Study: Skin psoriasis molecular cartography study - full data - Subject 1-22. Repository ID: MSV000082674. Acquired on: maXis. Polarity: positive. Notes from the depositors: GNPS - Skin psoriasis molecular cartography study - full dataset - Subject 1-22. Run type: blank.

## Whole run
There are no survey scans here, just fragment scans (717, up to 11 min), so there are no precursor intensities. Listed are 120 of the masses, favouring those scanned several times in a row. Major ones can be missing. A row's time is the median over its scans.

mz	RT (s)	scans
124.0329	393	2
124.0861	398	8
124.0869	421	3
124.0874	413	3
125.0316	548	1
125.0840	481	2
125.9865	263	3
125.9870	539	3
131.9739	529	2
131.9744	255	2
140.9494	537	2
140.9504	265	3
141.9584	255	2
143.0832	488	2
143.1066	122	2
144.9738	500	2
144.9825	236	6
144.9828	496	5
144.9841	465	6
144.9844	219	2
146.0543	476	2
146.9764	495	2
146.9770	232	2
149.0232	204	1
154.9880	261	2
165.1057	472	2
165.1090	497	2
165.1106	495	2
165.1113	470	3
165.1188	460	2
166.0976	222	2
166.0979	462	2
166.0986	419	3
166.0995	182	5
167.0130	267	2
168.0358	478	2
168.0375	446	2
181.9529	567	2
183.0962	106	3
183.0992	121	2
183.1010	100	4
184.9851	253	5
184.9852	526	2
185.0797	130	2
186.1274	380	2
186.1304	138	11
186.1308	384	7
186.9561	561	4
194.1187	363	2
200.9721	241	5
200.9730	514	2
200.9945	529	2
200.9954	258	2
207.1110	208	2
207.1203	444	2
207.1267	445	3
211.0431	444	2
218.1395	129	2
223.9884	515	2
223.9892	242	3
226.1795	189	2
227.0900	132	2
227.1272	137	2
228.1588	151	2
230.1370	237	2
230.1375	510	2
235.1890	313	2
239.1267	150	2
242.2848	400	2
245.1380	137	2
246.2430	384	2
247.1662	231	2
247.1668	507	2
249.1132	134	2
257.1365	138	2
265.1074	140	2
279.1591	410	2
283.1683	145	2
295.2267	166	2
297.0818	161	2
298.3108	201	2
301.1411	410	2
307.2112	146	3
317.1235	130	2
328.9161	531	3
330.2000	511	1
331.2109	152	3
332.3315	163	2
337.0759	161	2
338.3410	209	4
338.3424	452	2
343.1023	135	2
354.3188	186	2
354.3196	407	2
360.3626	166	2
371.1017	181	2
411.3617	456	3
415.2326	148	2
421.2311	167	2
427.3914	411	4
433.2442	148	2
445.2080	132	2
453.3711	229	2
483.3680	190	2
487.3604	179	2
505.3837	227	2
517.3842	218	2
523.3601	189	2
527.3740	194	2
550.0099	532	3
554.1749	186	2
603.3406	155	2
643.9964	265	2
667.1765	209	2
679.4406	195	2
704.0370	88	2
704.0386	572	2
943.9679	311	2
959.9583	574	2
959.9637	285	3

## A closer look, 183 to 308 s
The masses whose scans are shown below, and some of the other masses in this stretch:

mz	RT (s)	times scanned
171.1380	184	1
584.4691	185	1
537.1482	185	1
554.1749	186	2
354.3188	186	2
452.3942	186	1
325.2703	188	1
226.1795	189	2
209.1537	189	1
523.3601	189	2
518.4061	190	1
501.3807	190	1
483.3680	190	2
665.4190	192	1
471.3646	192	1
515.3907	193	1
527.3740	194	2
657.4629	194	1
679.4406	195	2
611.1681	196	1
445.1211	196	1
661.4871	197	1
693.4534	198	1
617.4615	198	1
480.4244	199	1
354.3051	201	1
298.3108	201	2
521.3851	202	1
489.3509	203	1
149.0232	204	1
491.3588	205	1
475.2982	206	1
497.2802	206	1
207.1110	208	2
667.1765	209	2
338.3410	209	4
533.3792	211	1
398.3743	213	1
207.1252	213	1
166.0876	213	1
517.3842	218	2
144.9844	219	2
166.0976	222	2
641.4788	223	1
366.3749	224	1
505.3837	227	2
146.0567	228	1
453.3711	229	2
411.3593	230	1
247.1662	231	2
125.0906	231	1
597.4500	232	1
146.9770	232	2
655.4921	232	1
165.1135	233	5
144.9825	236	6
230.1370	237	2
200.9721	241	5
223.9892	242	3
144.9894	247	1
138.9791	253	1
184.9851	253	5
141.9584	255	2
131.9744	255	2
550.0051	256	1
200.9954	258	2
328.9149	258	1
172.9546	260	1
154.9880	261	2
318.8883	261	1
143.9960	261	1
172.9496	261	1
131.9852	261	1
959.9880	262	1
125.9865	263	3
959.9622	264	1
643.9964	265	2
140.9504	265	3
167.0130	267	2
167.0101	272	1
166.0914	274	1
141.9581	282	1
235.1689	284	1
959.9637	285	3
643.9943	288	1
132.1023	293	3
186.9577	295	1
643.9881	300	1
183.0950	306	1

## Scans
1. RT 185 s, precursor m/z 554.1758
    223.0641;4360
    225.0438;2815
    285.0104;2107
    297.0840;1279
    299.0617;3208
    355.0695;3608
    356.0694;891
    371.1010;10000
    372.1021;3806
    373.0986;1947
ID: Likely siloxane background ion.

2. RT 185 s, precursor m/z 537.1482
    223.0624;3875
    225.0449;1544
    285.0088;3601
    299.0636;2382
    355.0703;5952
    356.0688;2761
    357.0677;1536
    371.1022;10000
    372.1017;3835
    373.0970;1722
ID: Likely siloxane background ion.

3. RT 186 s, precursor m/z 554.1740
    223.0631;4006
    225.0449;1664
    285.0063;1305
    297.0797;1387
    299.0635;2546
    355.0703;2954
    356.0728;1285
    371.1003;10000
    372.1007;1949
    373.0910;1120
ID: Likely siloxane background ion.

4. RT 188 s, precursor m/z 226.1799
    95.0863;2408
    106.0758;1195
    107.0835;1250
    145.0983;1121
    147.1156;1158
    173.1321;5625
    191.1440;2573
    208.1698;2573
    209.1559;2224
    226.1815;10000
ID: C13H24NO2+; most likely C13H23NO2 as [M+H]+. No structure assigned.

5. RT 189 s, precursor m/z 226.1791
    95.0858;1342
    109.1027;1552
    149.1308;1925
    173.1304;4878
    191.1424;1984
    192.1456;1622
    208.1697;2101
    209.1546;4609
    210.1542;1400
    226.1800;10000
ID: Tentative composition C13H24NO2+.

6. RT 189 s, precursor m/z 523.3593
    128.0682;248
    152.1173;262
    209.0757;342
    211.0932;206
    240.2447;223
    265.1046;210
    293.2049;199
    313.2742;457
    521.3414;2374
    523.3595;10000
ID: Tentative composition C28H52NaO7+. This ion alone may not settle the call.

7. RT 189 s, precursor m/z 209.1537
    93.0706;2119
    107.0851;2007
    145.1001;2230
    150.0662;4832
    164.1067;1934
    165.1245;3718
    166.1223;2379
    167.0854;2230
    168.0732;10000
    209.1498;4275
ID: Elutes with scan 4, and the two masses fit one molecule, C13H23NO2, as [M+H]+ there and [M+H-NH3]+ here. That would make the ion C13H21O2+.

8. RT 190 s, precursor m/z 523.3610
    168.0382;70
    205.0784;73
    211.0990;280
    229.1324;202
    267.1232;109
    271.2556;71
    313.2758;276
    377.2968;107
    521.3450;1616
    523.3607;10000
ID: Tentative composition C28H52NaO7+. This ion alone may not settle the call.

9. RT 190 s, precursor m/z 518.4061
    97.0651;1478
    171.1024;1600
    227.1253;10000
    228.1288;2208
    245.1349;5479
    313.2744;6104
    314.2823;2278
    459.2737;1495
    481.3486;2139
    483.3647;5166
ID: Tentative composition C28H56NO7+.

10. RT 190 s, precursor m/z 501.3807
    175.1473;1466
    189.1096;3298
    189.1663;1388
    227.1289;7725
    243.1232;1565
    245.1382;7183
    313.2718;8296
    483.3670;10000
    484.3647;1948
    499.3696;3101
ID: Tentative composition C28H53O7+.
Annotated peaks: m/z 483.3670 C28H51O6+ (loss of H2O) | m/z 313.2718 C19H37O3+ | m/z 245.1382 C12H21O5+ | m/z 243.1232 C12H19O5+ | m/z 227.1289 C12H19O4+ | m/z 175.1473 C13H19+

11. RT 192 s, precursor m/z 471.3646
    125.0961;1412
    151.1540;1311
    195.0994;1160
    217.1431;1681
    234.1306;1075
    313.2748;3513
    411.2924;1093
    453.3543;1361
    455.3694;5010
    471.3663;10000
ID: Mass differences fit H2O to 453.3543.

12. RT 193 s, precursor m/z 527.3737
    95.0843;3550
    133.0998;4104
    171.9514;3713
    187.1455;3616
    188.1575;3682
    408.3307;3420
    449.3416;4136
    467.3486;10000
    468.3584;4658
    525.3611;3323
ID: Tentative composition C33H51O5+.

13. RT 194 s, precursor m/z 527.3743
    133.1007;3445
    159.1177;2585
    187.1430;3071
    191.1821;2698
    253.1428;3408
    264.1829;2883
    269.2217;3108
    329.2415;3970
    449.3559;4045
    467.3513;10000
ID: Tentative composition C33H51O5+. This scan alone may not settle the call. Some main peaks are unassigned, so the spectrum may be mixed.

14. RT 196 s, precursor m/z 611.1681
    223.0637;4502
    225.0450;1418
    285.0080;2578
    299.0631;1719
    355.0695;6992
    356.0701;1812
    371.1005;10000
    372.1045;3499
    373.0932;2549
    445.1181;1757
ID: Likely siloxane background ion.

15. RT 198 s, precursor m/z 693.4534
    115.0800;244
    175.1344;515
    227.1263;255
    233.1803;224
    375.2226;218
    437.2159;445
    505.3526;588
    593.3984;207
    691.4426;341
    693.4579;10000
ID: Ion formula C37H66NaO10+; adduct and structure open. This ion alone may not settle the call.

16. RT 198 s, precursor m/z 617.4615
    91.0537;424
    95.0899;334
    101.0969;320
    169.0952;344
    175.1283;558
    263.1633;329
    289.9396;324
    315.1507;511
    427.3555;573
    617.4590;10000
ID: Low-mass fragments fit 101.0969 C6H13O+, 91.0537 C7H7+.

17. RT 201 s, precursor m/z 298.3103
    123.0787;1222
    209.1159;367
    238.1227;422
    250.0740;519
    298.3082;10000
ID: Tentative composition C19H40NO+. This scan alone may not settle the call.

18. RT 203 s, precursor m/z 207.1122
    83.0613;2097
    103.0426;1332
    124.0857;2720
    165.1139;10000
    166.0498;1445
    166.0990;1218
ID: Tentative composition C11H15N2O2+.
Annotated peaks: m/z 166.0990 C10H14O2+• | m/z 165.1139 C10H15NO+• | m/z 103.0426 C7H5N+• | m/z 83.0613 C4H7N2+

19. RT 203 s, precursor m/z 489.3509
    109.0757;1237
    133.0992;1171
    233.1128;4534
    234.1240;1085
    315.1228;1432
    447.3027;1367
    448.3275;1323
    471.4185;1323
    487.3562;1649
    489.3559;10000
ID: Mass differences fit C3H6 to 447.3027. Low-mass fragments fit 109.0757 C6H9N2+.

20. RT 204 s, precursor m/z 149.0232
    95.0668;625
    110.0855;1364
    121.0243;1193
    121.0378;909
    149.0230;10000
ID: Ion formula C8H5O3+; adduct and structure open.

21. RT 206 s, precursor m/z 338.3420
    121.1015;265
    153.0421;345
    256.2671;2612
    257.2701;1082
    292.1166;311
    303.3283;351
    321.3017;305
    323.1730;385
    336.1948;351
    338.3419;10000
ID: Ion formula C22H44NO+; adduct and structure open. This scan alone may not settle the call.

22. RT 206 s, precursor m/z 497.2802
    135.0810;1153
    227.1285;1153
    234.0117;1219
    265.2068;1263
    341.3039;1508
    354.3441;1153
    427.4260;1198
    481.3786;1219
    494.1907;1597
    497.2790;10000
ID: Tentative composition C28H43NaO4P+. This ion alone may not settle the call.

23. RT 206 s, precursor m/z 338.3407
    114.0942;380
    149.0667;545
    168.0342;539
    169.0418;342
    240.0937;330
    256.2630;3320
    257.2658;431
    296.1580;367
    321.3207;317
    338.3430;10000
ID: C22H44NO+; most likely C22H43NO as [M+H]+. No structure assigned. Class: Fatty Acyls. This scan alone may not settle the call.
Annotated peaks: m/z 338.3430 C22H44NO+ precursor | m/z 256.2630 C16H34NO+ (loss of C6H10)

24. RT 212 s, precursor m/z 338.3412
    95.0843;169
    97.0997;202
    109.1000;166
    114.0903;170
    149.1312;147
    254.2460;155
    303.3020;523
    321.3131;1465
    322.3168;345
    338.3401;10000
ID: Tentatively the lipid FA 22:1 amide (C22H43NO, [M+H]+).
Annotated peaks: m/z 338.3401 C22H44NO+ precursor | m/z 321.3131 C22H41O+ (loss of NH3) | m/z 303.3020 C22H39+ (loss of H2O + NH3) | m/z 254.2460 C16H32NO+ (loss of C6H12) | m/z 149.1312 C11H17+ | m/z 114.0903 C6H12NO+ | m/z 109.1000 C8H13+ | m/z 95.0843 C7H11+

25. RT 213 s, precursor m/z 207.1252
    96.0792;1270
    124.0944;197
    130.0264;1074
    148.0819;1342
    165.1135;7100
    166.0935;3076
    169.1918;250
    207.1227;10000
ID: Tentative composition C10H15N4O+. This scan alone may not settle the call.
Annotated peaks: m/z 207.1227 C10H15N4O+ precursor | m/z 165.1135 C8H13N4+ (loss of C2H2O)

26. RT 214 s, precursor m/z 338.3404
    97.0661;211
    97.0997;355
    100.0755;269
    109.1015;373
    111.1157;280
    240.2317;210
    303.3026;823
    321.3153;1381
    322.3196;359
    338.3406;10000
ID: Ion formula C22H44NO+; adduct and structure open. Class: Fatty Acyls.
Annotated peaks: m/z 338.3406 C22H44NO+ precursor | m/z 321.3153 C22H41O+ (loss of NH3) | m/z 303.3026 C22H39+ (loss of H2O + NH3) | m/z 240.2317 C15H30NO+ (loss of C7H14) | m/z 111.1157 C8H15+ | m/z 109.1015 C8H13+ | m/z 100.0755 C5H10NO+

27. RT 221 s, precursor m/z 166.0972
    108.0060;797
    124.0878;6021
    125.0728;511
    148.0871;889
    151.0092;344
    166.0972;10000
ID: C8H12N3O+; most likely C8H11N3O as [M+H]+. No structure assigned.
Chance of each structure for C8H11N3O [M+H]+: CC(=O)Nc1ccc(C)c(N)n1 (in silico), p=10% | CC(=O)Nc1cc(C)cc(N)n1 (in silico), p=4% | other, p=86%
Annotated peaks: m/z 166.0972 C8H12N3O+ precursor | m/z 148.0871 C8H10N3+ (loss of H2O) | m/z 124.0878 C6H10N3+ (loss of C2H2O)

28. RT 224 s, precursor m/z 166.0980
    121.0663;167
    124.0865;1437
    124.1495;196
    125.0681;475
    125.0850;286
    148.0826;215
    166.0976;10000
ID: Tentative composition C8H12N3O+. This scan alone may not settle the call.
Annotated peaks: m/z 166.0976 C8H12N3O+ precursor | m/z 124.0865 C6H10N3+ (loss of C2H2O)

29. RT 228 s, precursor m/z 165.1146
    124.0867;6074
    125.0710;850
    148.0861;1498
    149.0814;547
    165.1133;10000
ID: Ion formula C8H13N4+; adduct and structure open.
Annotated peaks: m/z 165.1133 C8H13N4+ precursor | m/z 149.0814 C7H9N4+ (loss of CH4) | m/z 148.0861 C8H10N3+ (loss of NH3) | m/z 124.0867 C6H10N3+ (loss of C2H3N)

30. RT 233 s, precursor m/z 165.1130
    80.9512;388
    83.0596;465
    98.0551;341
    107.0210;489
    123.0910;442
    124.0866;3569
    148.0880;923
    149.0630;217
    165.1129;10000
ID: Ion formula C8H13N4+; adduct and structure open.
Annotated peaks: m/z 165.1129 C8H13N4+ precursor | m/z 148.0880 C8H10N3+ (loss of NH3) | m/z 124.0866 C6H10N3+ (loss of C2H3N) | m/z 123.0910 C7H11N2+ (loss of CH2N2) | m/z 83.0596 C4H7N2+ (loss of C4H6N2)

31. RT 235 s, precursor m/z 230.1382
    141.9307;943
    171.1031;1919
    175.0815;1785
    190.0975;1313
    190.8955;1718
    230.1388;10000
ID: Tentative composition C11H20NO4+.

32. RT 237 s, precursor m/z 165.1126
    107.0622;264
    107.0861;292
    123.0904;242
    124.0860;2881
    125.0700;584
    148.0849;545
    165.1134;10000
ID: Ion formula C8H13N4+; adduct and structure open.
Annotated peaks: m/z 165.1134 C8H13N4+ precursor | m/z 124.0860 C6H10N3+ (loss of C2H3N) | m/z 123.0904 C7H11N2+ (loss of CH2N2)

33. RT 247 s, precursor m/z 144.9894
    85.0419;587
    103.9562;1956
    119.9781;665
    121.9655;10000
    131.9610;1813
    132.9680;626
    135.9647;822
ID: Likely inorganic or metal-containing ion.

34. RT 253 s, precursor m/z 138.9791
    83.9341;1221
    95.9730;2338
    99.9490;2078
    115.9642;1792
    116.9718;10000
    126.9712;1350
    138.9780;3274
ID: Likely inorganic or metal-containing ion.

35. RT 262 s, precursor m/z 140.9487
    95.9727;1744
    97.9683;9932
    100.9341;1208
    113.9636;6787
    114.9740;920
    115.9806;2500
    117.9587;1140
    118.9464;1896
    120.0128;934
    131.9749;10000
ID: Likely inorganic or metal-containing ion.

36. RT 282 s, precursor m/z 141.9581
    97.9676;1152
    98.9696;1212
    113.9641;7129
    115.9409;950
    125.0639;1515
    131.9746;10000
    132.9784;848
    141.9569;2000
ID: Likely inorganic or metal-containing ion.

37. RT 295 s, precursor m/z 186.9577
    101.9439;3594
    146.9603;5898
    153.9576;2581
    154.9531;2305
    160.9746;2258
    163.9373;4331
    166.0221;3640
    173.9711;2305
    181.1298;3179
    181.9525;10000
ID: Likely inorganic or metal-containing ion. This scan alone may not settle the call.

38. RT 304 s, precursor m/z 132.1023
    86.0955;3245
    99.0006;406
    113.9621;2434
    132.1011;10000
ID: C6H14NO2+; most likely C6H13NO2 as [M+H]+. No structure assigned. Class: Carboxylic acids and derivatives.
Annotated peaks: m/z 132.1011 C6H14NO2+ precursor | m/z 86.0955 C5H12N+ (loss of CH2O2)

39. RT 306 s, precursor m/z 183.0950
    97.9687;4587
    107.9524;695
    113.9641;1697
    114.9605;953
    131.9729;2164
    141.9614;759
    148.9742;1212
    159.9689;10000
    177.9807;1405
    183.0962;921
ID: Likely inorganic or metal-containing ion.

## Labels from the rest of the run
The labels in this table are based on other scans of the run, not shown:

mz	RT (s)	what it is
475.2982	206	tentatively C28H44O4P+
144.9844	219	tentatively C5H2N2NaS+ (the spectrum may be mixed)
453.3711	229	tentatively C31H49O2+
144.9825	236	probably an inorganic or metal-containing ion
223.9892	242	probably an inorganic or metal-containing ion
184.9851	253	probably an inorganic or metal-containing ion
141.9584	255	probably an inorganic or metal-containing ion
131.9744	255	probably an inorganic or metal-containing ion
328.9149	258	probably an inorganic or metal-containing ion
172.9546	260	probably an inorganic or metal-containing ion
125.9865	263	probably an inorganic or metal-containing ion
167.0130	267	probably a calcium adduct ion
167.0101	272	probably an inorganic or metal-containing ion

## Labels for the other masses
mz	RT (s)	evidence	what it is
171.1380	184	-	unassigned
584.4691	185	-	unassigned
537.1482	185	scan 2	probably a siloxane background ion
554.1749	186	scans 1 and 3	probably a siloxane background ion
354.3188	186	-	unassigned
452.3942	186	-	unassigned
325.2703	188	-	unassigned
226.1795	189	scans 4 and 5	probably C13H23NO2 [M+H]+
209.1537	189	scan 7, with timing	probably [M+H-NH3]+ of the molecule that gives 226.1795 (C13H23NO2)
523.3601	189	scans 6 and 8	tentatively C28H52NaO7+
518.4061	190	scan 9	tentatively C28H56NO7+
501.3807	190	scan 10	tentatively C28H53O7+
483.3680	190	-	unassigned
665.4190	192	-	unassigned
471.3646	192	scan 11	unassigned
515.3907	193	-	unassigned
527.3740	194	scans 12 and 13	tentatively C33H51O5+
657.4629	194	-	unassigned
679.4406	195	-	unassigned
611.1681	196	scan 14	probably a siloxane background ion
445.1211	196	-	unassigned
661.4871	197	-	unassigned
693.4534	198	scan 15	probably C37H66NaO10+
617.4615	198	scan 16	unassigned
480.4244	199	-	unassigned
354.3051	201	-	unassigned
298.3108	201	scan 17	tentatively C19H40NO+
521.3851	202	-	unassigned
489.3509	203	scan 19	unassigned
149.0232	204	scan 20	probably C8H5O3+
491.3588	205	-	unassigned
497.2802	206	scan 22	tentatively C28H43NaO4P+
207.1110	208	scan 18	tentatively C11H15N2O2+
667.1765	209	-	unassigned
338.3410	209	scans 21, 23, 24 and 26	tentatively FA 22:1 amide, C22H43NO [M+H]+, usually a lab contaminant
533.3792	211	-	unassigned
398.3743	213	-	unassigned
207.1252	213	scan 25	tentatively C10H15N4O+
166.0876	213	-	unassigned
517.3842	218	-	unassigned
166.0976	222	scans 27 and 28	probably C8H11N3O [M+H]+
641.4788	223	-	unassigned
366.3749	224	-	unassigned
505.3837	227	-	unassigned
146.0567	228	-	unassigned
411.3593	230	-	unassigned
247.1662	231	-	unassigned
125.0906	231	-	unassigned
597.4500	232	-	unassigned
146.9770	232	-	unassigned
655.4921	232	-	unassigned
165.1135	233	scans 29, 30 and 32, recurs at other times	C8H13N4+ (perhaps background, or a peak's tail)
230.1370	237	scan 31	tentatively C11H20NO4+
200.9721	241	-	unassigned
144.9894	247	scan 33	probably an inorganic or metal-containing ion
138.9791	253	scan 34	probably an inorganic or metal-containing ion
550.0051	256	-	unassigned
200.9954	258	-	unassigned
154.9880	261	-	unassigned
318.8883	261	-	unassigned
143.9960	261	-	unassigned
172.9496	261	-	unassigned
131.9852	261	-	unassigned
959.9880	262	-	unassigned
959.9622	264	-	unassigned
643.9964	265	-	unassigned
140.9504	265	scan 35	probably an inorganic or metal-containing ion
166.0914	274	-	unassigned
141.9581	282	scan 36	probably an inorganic or metal-containing ion
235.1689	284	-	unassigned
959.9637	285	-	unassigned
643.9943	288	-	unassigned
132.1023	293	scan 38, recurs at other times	probably C6H13NO2 [M+H]+ (perhaps background, or a peak's tail)
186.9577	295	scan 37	probably an inorganic or metal-containing ion
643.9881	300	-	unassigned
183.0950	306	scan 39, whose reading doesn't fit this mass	unassigned

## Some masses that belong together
- At 189 s, 2 masses probably come from one molecule, C13H23NO2: 226.1795 [M+H]+ and 209.1537 [M+H-NH3]+.